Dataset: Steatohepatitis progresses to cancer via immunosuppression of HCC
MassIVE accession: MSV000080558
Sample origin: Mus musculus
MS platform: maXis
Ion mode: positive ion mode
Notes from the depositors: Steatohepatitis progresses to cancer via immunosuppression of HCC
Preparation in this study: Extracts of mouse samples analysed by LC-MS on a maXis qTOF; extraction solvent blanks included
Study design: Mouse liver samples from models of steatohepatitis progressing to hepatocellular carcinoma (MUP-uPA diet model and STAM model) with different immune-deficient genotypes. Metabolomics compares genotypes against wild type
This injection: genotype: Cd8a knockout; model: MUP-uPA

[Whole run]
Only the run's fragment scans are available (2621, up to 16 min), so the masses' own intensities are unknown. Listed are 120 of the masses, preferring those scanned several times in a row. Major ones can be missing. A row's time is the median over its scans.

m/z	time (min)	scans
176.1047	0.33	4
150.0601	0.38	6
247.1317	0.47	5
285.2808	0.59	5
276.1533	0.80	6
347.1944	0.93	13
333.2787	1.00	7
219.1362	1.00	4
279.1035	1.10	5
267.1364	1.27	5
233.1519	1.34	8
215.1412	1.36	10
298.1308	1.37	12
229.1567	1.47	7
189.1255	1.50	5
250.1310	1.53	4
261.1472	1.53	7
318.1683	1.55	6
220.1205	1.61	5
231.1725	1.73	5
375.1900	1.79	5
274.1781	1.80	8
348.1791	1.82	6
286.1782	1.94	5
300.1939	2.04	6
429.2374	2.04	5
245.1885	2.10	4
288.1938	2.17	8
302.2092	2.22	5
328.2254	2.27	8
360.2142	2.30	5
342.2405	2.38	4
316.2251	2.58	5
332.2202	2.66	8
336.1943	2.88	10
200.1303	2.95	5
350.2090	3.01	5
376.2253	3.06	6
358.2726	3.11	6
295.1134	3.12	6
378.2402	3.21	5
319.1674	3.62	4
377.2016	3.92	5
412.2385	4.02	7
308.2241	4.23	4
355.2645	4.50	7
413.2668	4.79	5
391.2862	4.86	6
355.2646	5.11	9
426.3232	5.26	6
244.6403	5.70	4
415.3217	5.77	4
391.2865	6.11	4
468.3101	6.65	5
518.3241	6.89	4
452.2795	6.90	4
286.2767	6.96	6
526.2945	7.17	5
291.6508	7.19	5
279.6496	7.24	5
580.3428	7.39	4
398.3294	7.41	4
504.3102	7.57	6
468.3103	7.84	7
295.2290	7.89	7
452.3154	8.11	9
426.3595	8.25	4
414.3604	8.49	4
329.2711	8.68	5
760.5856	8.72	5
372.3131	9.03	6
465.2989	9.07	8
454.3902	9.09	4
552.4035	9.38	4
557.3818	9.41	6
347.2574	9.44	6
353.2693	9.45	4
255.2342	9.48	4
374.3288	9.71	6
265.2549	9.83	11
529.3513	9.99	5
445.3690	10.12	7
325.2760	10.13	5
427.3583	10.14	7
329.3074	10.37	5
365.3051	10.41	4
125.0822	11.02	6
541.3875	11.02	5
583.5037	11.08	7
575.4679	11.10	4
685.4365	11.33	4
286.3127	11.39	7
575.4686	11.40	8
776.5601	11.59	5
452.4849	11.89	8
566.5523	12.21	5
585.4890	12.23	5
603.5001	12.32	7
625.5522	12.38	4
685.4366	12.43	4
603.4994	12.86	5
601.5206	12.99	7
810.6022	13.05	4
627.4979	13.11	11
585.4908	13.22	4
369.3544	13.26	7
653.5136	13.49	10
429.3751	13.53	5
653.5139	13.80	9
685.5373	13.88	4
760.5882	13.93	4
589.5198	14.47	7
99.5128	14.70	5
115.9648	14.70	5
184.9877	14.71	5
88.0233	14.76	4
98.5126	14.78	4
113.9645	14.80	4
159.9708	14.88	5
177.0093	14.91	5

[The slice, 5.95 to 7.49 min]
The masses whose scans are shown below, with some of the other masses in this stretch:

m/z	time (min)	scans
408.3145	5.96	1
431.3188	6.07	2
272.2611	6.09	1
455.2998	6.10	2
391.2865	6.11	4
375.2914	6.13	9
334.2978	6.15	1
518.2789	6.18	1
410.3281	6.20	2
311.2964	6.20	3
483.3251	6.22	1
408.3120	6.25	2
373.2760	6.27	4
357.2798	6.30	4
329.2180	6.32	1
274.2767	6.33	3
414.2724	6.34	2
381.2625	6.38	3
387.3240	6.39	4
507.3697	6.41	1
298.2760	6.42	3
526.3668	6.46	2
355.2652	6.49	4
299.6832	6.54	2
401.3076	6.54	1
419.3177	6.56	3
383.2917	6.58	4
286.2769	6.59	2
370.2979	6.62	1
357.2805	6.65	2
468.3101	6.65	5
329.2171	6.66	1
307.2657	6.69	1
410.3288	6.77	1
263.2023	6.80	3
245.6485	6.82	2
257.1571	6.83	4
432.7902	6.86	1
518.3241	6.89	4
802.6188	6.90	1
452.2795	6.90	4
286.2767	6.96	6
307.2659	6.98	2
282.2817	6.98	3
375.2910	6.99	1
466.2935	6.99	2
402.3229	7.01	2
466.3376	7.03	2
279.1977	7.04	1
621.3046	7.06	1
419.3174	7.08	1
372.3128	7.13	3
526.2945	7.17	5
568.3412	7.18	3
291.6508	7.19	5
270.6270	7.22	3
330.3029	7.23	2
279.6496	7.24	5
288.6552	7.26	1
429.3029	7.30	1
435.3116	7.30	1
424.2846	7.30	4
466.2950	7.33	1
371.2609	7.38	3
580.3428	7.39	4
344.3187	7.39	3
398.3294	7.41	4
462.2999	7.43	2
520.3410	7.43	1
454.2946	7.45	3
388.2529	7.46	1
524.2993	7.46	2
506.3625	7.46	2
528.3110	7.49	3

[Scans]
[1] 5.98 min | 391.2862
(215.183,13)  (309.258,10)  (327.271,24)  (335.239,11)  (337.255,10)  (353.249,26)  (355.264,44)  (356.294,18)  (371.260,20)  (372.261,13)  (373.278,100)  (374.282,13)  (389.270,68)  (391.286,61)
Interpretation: Ion formula C24H39O4+; adduct and structure open. Estimated probability 1.00. Class: Steroids and steroid derivatives.
Assigned peaks:
  309.258 C23H33+
  327.271 C23H35O+ loss of CH2O2 + H2O
  337.255 C24H33O+ loss of 3 H2O
  355.264 C24H35O2+ loss of 2 H2O
  373.278 C24H37O3+ loss of H2O
  391.286 C24H39O4+ (precursor)

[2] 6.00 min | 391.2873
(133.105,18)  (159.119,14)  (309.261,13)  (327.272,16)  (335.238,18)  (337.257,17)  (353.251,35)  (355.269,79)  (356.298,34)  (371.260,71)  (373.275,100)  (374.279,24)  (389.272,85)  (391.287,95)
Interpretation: Ion formula C24H39O4+; adduct and structure open.

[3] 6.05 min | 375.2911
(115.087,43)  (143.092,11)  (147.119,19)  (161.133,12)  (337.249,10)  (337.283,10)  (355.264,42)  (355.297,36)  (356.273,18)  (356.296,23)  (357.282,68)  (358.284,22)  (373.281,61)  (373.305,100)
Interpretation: Tentative composition C24H39O3+. Some main peaks are unassigned, so the spectrum may be mixed.

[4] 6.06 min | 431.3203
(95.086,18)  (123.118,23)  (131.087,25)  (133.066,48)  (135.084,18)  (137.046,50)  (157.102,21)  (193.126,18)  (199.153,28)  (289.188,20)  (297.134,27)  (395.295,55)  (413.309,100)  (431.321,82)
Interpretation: Ion formula C27H43O4+; adduct and structure open. This scan alone may not settle the call.

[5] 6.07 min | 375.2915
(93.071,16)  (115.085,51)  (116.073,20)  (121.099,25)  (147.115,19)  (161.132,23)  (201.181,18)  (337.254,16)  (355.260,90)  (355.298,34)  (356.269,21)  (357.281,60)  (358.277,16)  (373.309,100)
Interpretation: Tentative composition C24H39O3+.

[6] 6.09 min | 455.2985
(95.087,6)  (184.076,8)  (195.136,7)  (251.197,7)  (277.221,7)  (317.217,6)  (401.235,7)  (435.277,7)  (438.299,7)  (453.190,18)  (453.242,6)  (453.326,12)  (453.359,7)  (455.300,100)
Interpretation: Low-mass fragments fit 95.087 C7H11+.

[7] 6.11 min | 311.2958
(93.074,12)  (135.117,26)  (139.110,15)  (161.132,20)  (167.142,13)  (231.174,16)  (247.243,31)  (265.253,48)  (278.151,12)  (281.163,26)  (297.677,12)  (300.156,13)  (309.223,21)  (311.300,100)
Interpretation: Losses from the precursor: C2H6O to 265.253.

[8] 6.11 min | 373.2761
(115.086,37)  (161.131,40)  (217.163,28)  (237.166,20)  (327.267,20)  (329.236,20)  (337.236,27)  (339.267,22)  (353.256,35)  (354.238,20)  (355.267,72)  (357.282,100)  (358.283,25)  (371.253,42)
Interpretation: Tentative composition C24H37O3+.

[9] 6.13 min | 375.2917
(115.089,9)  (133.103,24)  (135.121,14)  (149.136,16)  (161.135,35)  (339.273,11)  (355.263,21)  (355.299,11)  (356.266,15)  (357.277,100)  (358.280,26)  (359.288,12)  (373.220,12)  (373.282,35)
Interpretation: Ion formula C24H39O3+; adduct and structure open.

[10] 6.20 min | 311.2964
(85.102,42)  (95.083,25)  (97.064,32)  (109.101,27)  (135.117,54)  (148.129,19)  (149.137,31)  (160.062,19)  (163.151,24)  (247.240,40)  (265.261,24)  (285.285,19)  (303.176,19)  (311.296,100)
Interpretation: Tentative composition C20H39O2+. Some main peaks are unassigned, so the spectrum may be mixed.

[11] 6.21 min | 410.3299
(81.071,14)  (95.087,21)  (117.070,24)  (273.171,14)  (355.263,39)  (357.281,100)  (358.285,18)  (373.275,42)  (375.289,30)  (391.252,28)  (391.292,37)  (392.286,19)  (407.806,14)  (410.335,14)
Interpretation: Tentative composition C24H44NO4+.

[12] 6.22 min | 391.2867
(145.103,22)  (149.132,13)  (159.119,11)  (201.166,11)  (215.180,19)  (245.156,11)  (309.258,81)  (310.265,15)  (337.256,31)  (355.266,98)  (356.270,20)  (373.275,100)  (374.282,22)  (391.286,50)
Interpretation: [M+H]+ of C24H38O4. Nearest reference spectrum 12-Ketolithocholic acid, CC(CCC(=O)O)C1CCC2C3CCC4CC(O)CCC4(C)C3CC(=O)C12C; the fit is partial, so an isomer is as likely. (Steroids and steroid derivatives).
Assigned peaks:
  145.103 C11H13+
  149.132 C11H17+
  201.166 C15H21+
  215.180 C16H23+
  245.156 C16H21O2+
  309.258 C23H33+
  337.256 C24H33O+ loss of 3 H2O
  355.266 C24H35O2+ loss of 2 H2O
  373.275 C24H37O3+ loss of H2O
  391.286 C24H39O4+ (precursor)

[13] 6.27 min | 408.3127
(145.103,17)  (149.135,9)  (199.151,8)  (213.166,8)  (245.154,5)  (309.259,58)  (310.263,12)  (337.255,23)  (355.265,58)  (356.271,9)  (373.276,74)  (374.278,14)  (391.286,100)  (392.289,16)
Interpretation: [M+NH4]+ of C24H38O4; best candidate, uncertain: 12-Ketolithocholic acid, CC(CCC(=O)O)C1CCC2C3CCC4CC(O)CCC4(C)C3CC(=O)C12C. Estimated probability 0.56. Class: Steroids and steroid derivatives.
Assigned peaks:
  145.103 C11H13+
  213.166 C16H21+
  309.259 C23H33+
  337.255 C24H33O+
  355.265 C24H35O2+ loss of 2 H2O + NH3
  373.276 C24H37O3+ loss of H2O + NH3
  391.286 C24H39O4+ loss of NH3
Chance of each structure for C24H38O4 [M+NH4]+:
  12-Ketolithocholic acid, CC(CCC(=O)O)C1CCC2C3CCC4CC(O)CCC4(C)C3CC(=O)C12C, p=0.56
  7beta-Hydroxy-12-oxo-5beta-cholan-24-oic Acid, CC(CCC(=O)O)C1CCC2C3C(O)CC4CCCCC4(C)C3CC(=O)C12C, p=0.07
  3a,7k-chenodeoxy-cholic-acid, CC(CCC(=O)O)C1CCC2C3C(=O)CC4CC(O)CCC4(C)C3CCC12C, p=0.06
  other, p=0.31

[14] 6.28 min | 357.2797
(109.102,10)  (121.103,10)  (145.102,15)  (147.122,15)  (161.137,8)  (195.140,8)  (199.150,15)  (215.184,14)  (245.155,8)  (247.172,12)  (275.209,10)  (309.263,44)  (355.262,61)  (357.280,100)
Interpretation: Tentative composition C24H37O2+. This scan alone may not settle the call.

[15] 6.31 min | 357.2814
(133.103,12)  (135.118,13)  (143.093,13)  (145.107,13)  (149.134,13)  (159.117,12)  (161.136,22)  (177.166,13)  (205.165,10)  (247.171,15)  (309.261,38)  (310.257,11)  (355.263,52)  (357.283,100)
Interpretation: Ion formula C24H37O2+; adduct and structure open. This scan alone may not settle the call.

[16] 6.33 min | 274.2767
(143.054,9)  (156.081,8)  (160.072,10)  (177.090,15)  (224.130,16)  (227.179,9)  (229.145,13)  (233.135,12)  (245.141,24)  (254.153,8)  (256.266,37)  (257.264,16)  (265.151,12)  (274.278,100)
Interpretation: Losses from the precursor: H2O to 256.266.

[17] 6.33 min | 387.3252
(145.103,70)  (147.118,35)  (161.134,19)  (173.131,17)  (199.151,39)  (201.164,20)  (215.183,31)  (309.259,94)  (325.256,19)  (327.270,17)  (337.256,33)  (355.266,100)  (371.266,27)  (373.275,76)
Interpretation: Ion formula C21H43N2O4+; adduct and structure open. This scan alone may not settle the call. Some main peaks are unassigned, so the spectrum may be mixed.

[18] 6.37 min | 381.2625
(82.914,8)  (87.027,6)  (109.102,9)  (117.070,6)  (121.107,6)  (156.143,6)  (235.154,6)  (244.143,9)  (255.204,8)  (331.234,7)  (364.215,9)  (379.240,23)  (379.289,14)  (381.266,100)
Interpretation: Tentative composition C22H37O5+. This scan alone may not settle the call.

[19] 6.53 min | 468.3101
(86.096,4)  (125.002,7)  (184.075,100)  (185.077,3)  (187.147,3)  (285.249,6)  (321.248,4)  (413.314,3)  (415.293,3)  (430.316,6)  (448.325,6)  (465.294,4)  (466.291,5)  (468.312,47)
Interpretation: Ion formula C22H47NO7P+; adduct and structure open. Estimated probability 1.00. Class: Glycerophospholipids.

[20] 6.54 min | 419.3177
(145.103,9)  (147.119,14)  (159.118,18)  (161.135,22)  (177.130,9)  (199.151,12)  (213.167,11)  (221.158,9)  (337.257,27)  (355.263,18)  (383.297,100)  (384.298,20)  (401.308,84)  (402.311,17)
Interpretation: C26H43O4+; most likely C26H42O4 as [M+H]+. No structure assigned. Estimated probability 0.90. Class: Steroids and steroid derivatives.
Assigned peaks:
  145.103 C11H13+
  159.118 C12H15+
  355.263 C24H35O2+
  383.297 C26H39O2+ loss of 2 H2O
  401.308 C26H41O3+ loss of H2O

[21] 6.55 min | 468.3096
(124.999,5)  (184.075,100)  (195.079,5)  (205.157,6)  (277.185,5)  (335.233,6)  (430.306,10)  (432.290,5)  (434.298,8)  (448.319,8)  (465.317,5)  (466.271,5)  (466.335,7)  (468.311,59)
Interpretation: Ion formula C22H47NO7P+; adduct and structure open. Estimated probability 0.97. Class: Glycerophospholipids.
Assigned peaks:
  124.999 C2H6O4P+
  335.233 C17H36O4P+
  432.290 C22H43NO5P+ loss of 2 H2O
  468.311 C22H47NO7P+ (precursor)

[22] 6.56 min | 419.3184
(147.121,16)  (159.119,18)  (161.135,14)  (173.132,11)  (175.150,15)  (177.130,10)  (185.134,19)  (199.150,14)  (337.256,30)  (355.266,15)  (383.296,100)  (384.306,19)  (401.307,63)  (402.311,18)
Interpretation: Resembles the [M+H-H2O]+ spectrum of Muricholic acid (CC(CCC(=O)O)C1CCC2C3C(O)C(O)C4CC(O)CCC4(C)C3CCC12C, m/z 391.2843); the precursor differs by +C2H4. Ion formula C26H43O4+. The scaffold is a hypothesis.
Assigned peaks:
  173.132 C13H17+
  175.150 C13H19+
  185.134 C14H17+
  199.150 C15H19+
  337.256 C24H33O+
  355.266 C24H35O2+
  383.296 C26H39O2+ loss of 2 H2O
  401.307 C26H41O3+ loss of H2O

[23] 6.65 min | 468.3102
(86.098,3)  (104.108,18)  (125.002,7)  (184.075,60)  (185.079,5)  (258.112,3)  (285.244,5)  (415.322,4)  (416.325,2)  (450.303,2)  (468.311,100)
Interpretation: LPC 14:0, C22H46NO7P, [M+H]+; lysophosphatidylcholine by its class-specific fragments.
Assigned peaks:
  86.098 C5H12N+
  104.108 C5H14NO+
  125.002 C2H6O4P+
  258.112 C8H21NO6P+
  285.244 C17H33O3+
  468.311 C22H47NO7P+ (precursor)

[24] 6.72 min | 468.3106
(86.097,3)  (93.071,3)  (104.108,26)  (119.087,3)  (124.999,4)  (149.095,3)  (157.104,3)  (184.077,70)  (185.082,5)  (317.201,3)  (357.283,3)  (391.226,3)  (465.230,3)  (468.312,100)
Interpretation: Level 3: C22H47NO7P | [M]+ | LPC 14:0 or isomer. (lysophosphatidylcholine).
Assigned peaks:
  86.097 C5H12N+
  104.108 C5H14NO+
  124.999 C2H6O4P+
  184.077 C12H10NO+
  391.226 C19H36O6P+
  468.312 C22H47NO7P+ (precursor)

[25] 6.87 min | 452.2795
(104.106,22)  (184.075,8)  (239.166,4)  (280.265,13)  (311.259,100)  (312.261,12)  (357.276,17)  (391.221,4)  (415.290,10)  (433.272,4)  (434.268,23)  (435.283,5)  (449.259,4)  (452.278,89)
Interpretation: Ion formula C21H43NO7P+; adduct and structure open. Estimated probability 0.97. Class: Glycerophospholipids.
Assigned peaks:
  104.106 C5H14NO+
  239.166 C14H23O3+
  280.265 C18H34NO+
  311.259 C19H35O3+
  434.268 C21H41NO6P+ loss of H2O
  452.278 C21H43NO7P+ (precursor)

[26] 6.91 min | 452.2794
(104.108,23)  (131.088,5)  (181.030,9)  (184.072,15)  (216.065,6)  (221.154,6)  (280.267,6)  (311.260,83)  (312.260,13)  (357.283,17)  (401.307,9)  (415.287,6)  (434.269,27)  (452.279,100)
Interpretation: Ion formula C21H43NO7P+; adduct and structure open. Estimated probability 0.97. Class: Glycerophospholipids.
Assigned peaks:
  104.108 C5H14NO+
  221.154 C14H21O2+
  280.267 C18H34NO+
  311.260 C19H35O3+
  434.269 C21H41NO6P+ loss of H2O
  452.279 C21H43NO7P+ (precursor)

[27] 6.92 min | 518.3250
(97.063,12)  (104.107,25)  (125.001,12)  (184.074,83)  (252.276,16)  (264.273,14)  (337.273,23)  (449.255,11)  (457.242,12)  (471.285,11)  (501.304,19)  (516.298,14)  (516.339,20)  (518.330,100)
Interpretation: Lipid: LPC 18:3 (C26H48NO7P, [M+H]+). Double-bond position and branching are not determined.
Assigned peaks:
  104.107 C5H14NO+
  125.001 C2H6O4P+
  184.074 C5H15NO4P+
  337.273 C21H37O3+
  471.285 C25H44O6P+ loss of CH5NO
  518.330 C26H49NO7P+ (precursor)

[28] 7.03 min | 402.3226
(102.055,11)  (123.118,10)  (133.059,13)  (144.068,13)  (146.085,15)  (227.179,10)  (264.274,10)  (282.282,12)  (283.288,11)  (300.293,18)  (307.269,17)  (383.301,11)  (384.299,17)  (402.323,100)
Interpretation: Low-mass fragments fit 123.118 C9H15+, 102.055 C4H8NO2+.

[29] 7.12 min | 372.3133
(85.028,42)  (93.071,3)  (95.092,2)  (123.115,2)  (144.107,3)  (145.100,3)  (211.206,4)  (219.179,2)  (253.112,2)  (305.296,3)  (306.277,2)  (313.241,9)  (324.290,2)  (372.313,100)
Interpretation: Ion formula C21H42NO4+; adduct and structure open. Estimated probability 0.95. Class: Fatty Acyls.
Assigned peaks:
  85.028 C4H5O2+
  93.071 C7H9+
  145.100 C11H13+
  211.206 C14H27O+
  306.277 C20H36NO+
  313.241 C18H33O4+ loss of C3H9N
  324.290 C20H38NO2+ loss of CH4O2
  372.313 C21H42NO4+ (precursor)

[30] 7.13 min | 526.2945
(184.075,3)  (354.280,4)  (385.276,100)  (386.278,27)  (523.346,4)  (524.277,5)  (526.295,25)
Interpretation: [M+H]+ of LPE 22:6, C27H44NO7P (rule-based lipid annotation).
Assigned peaks:
  385.276 C25H37O3+
  526.295 C27H45NO7P+ (precursor)

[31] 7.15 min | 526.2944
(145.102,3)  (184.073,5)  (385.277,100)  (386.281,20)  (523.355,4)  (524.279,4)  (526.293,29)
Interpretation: LPE 22:6, C27H44NO7P, [M+H]+; lysophosphatidylethanolamine by its class-specific fragments.
Assigned peaks:
  385.277 C25H37O3+
  526.293 C27H45NO7P+ (precursor)

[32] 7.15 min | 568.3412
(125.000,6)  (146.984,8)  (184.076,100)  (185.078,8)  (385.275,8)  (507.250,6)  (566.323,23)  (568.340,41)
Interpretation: Ion formula C30H51NO7P+; adduct and structure open. Estimated probability 0.99. Class: Glycerophospholipids.
Assigned peaks:
  125.000 C2H6O4P+
  146.984 C4H4O4P+
  184.076 C12H10NO+
  568.340 C30H51NO7P+ (precursor)

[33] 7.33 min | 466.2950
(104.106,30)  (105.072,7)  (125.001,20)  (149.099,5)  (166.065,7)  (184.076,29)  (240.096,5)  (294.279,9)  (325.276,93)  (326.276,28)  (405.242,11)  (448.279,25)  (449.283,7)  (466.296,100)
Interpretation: Ion formula C22H45NO7P+; adduct and structure open. Estimated probability 1.00. Class: Glycerophospholipids.
Assigned peaks:
  104.106 C5H14NO+
  125.001 C2H6O4P+
  166.065 C12H8N+
  184.076 C12H10NO+
  294.279 C19H36NO+
  325.276 C20H37O3+
  405.242 C20H38O6P+ loss of C2H7NO
  466.296 C22H45NO7P+ (precursor)

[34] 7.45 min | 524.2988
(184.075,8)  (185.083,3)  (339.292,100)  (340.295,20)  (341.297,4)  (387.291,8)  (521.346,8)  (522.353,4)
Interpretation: Ion formula C24H47NO9P+; adduct and structure open. Estimated probability 1.00. Class: Glycerophospholipids.
Assigned peaks:
  339.292 C21H39O3+

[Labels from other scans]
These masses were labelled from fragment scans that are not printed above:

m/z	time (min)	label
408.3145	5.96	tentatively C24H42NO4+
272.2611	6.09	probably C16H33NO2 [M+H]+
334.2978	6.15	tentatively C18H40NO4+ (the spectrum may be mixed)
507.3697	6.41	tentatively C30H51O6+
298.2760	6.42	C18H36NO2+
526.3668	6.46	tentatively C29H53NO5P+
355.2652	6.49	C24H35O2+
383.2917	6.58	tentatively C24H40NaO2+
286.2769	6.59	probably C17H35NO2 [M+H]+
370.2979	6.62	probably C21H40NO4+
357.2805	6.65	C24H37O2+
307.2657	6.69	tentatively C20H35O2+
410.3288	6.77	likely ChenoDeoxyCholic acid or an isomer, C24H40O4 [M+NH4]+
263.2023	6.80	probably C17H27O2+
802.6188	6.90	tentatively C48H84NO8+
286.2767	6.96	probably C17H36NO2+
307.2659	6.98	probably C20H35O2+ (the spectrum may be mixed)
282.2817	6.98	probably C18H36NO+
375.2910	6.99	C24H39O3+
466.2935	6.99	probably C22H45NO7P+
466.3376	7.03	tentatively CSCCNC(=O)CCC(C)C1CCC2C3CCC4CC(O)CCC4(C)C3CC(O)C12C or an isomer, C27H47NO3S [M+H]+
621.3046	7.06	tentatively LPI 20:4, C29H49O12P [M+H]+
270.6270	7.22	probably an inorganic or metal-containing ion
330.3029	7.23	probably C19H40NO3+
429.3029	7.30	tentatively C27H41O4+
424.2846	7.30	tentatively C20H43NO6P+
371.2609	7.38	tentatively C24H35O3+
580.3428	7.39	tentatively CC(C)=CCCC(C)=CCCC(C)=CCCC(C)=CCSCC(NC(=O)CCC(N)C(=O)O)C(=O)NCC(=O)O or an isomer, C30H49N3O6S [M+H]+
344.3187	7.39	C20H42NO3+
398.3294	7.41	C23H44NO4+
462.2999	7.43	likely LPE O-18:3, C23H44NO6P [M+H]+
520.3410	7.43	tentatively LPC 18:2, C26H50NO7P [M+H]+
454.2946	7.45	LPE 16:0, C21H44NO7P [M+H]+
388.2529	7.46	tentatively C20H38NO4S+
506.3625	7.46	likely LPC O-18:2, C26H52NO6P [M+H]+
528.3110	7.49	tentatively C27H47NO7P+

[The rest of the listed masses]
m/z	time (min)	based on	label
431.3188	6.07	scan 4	probably C27H43O4+
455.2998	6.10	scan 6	not assigned
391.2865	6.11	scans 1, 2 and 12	tentatively 12-Ketolithocholic acid or an isomer, C24H38O4 [M+H]+
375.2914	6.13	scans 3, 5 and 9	tentatively C24H39O3+ (the spectrum may be mixed)
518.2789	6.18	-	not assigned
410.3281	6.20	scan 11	tentatively C24H44NO4+
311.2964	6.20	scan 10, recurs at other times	tentatively C20H39O2+ (the spectrum may be mixed) (perhaps background, or a peak's tail)
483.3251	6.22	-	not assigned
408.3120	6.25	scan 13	tentatively 12-Ketolithocholic acid, C24H38O4 [M+NH4]+
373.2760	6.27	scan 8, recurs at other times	tentatively C24H37O3+ (perhaps background, or a peak's tail)
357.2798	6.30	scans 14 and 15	tentatively C24H37O2+
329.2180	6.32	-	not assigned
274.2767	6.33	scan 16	not assigned
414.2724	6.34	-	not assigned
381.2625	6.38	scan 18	tentatively C22H37O5+
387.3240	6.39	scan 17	probably C21H43N2O4+ (the spectrum may be mixed)
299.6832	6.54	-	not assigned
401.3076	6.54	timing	probably [M+H-H2O]+ of the molecule that gives 419.3177 (C26H42O4)
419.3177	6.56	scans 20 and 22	probably C26H42O4 [M+H]+
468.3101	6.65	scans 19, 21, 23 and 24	LPC 14:0, C22H46NO7P [M+H]+
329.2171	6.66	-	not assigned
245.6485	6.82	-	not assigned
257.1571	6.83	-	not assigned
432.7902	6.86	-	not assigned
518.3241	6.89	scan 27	LPC 18:3, C26H48NO7P [M+H]+
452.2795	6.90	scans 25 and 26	C21H43NO7P+
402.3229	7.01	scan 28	not assigned
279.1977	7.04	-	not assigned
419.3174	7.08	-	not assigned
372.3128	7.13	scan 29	C21H42NO4+
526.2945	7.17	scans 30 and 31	LPE 22:6, C27H44NO7P [M+H]+
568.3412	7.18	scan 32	C30H51NO7P+
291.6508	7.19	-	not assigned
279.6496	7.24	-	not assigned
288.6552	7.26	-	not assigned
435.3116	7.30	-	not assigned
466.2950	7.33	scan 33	C22H45NO7P+
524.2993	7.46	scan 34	C24H47NO9P+

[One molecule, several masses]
- At 6.56 min, 2 masses probably come from one molecule, C26H42O4: 419.3177 [M+H]+ and 401.3076 [M+H-H2O]+.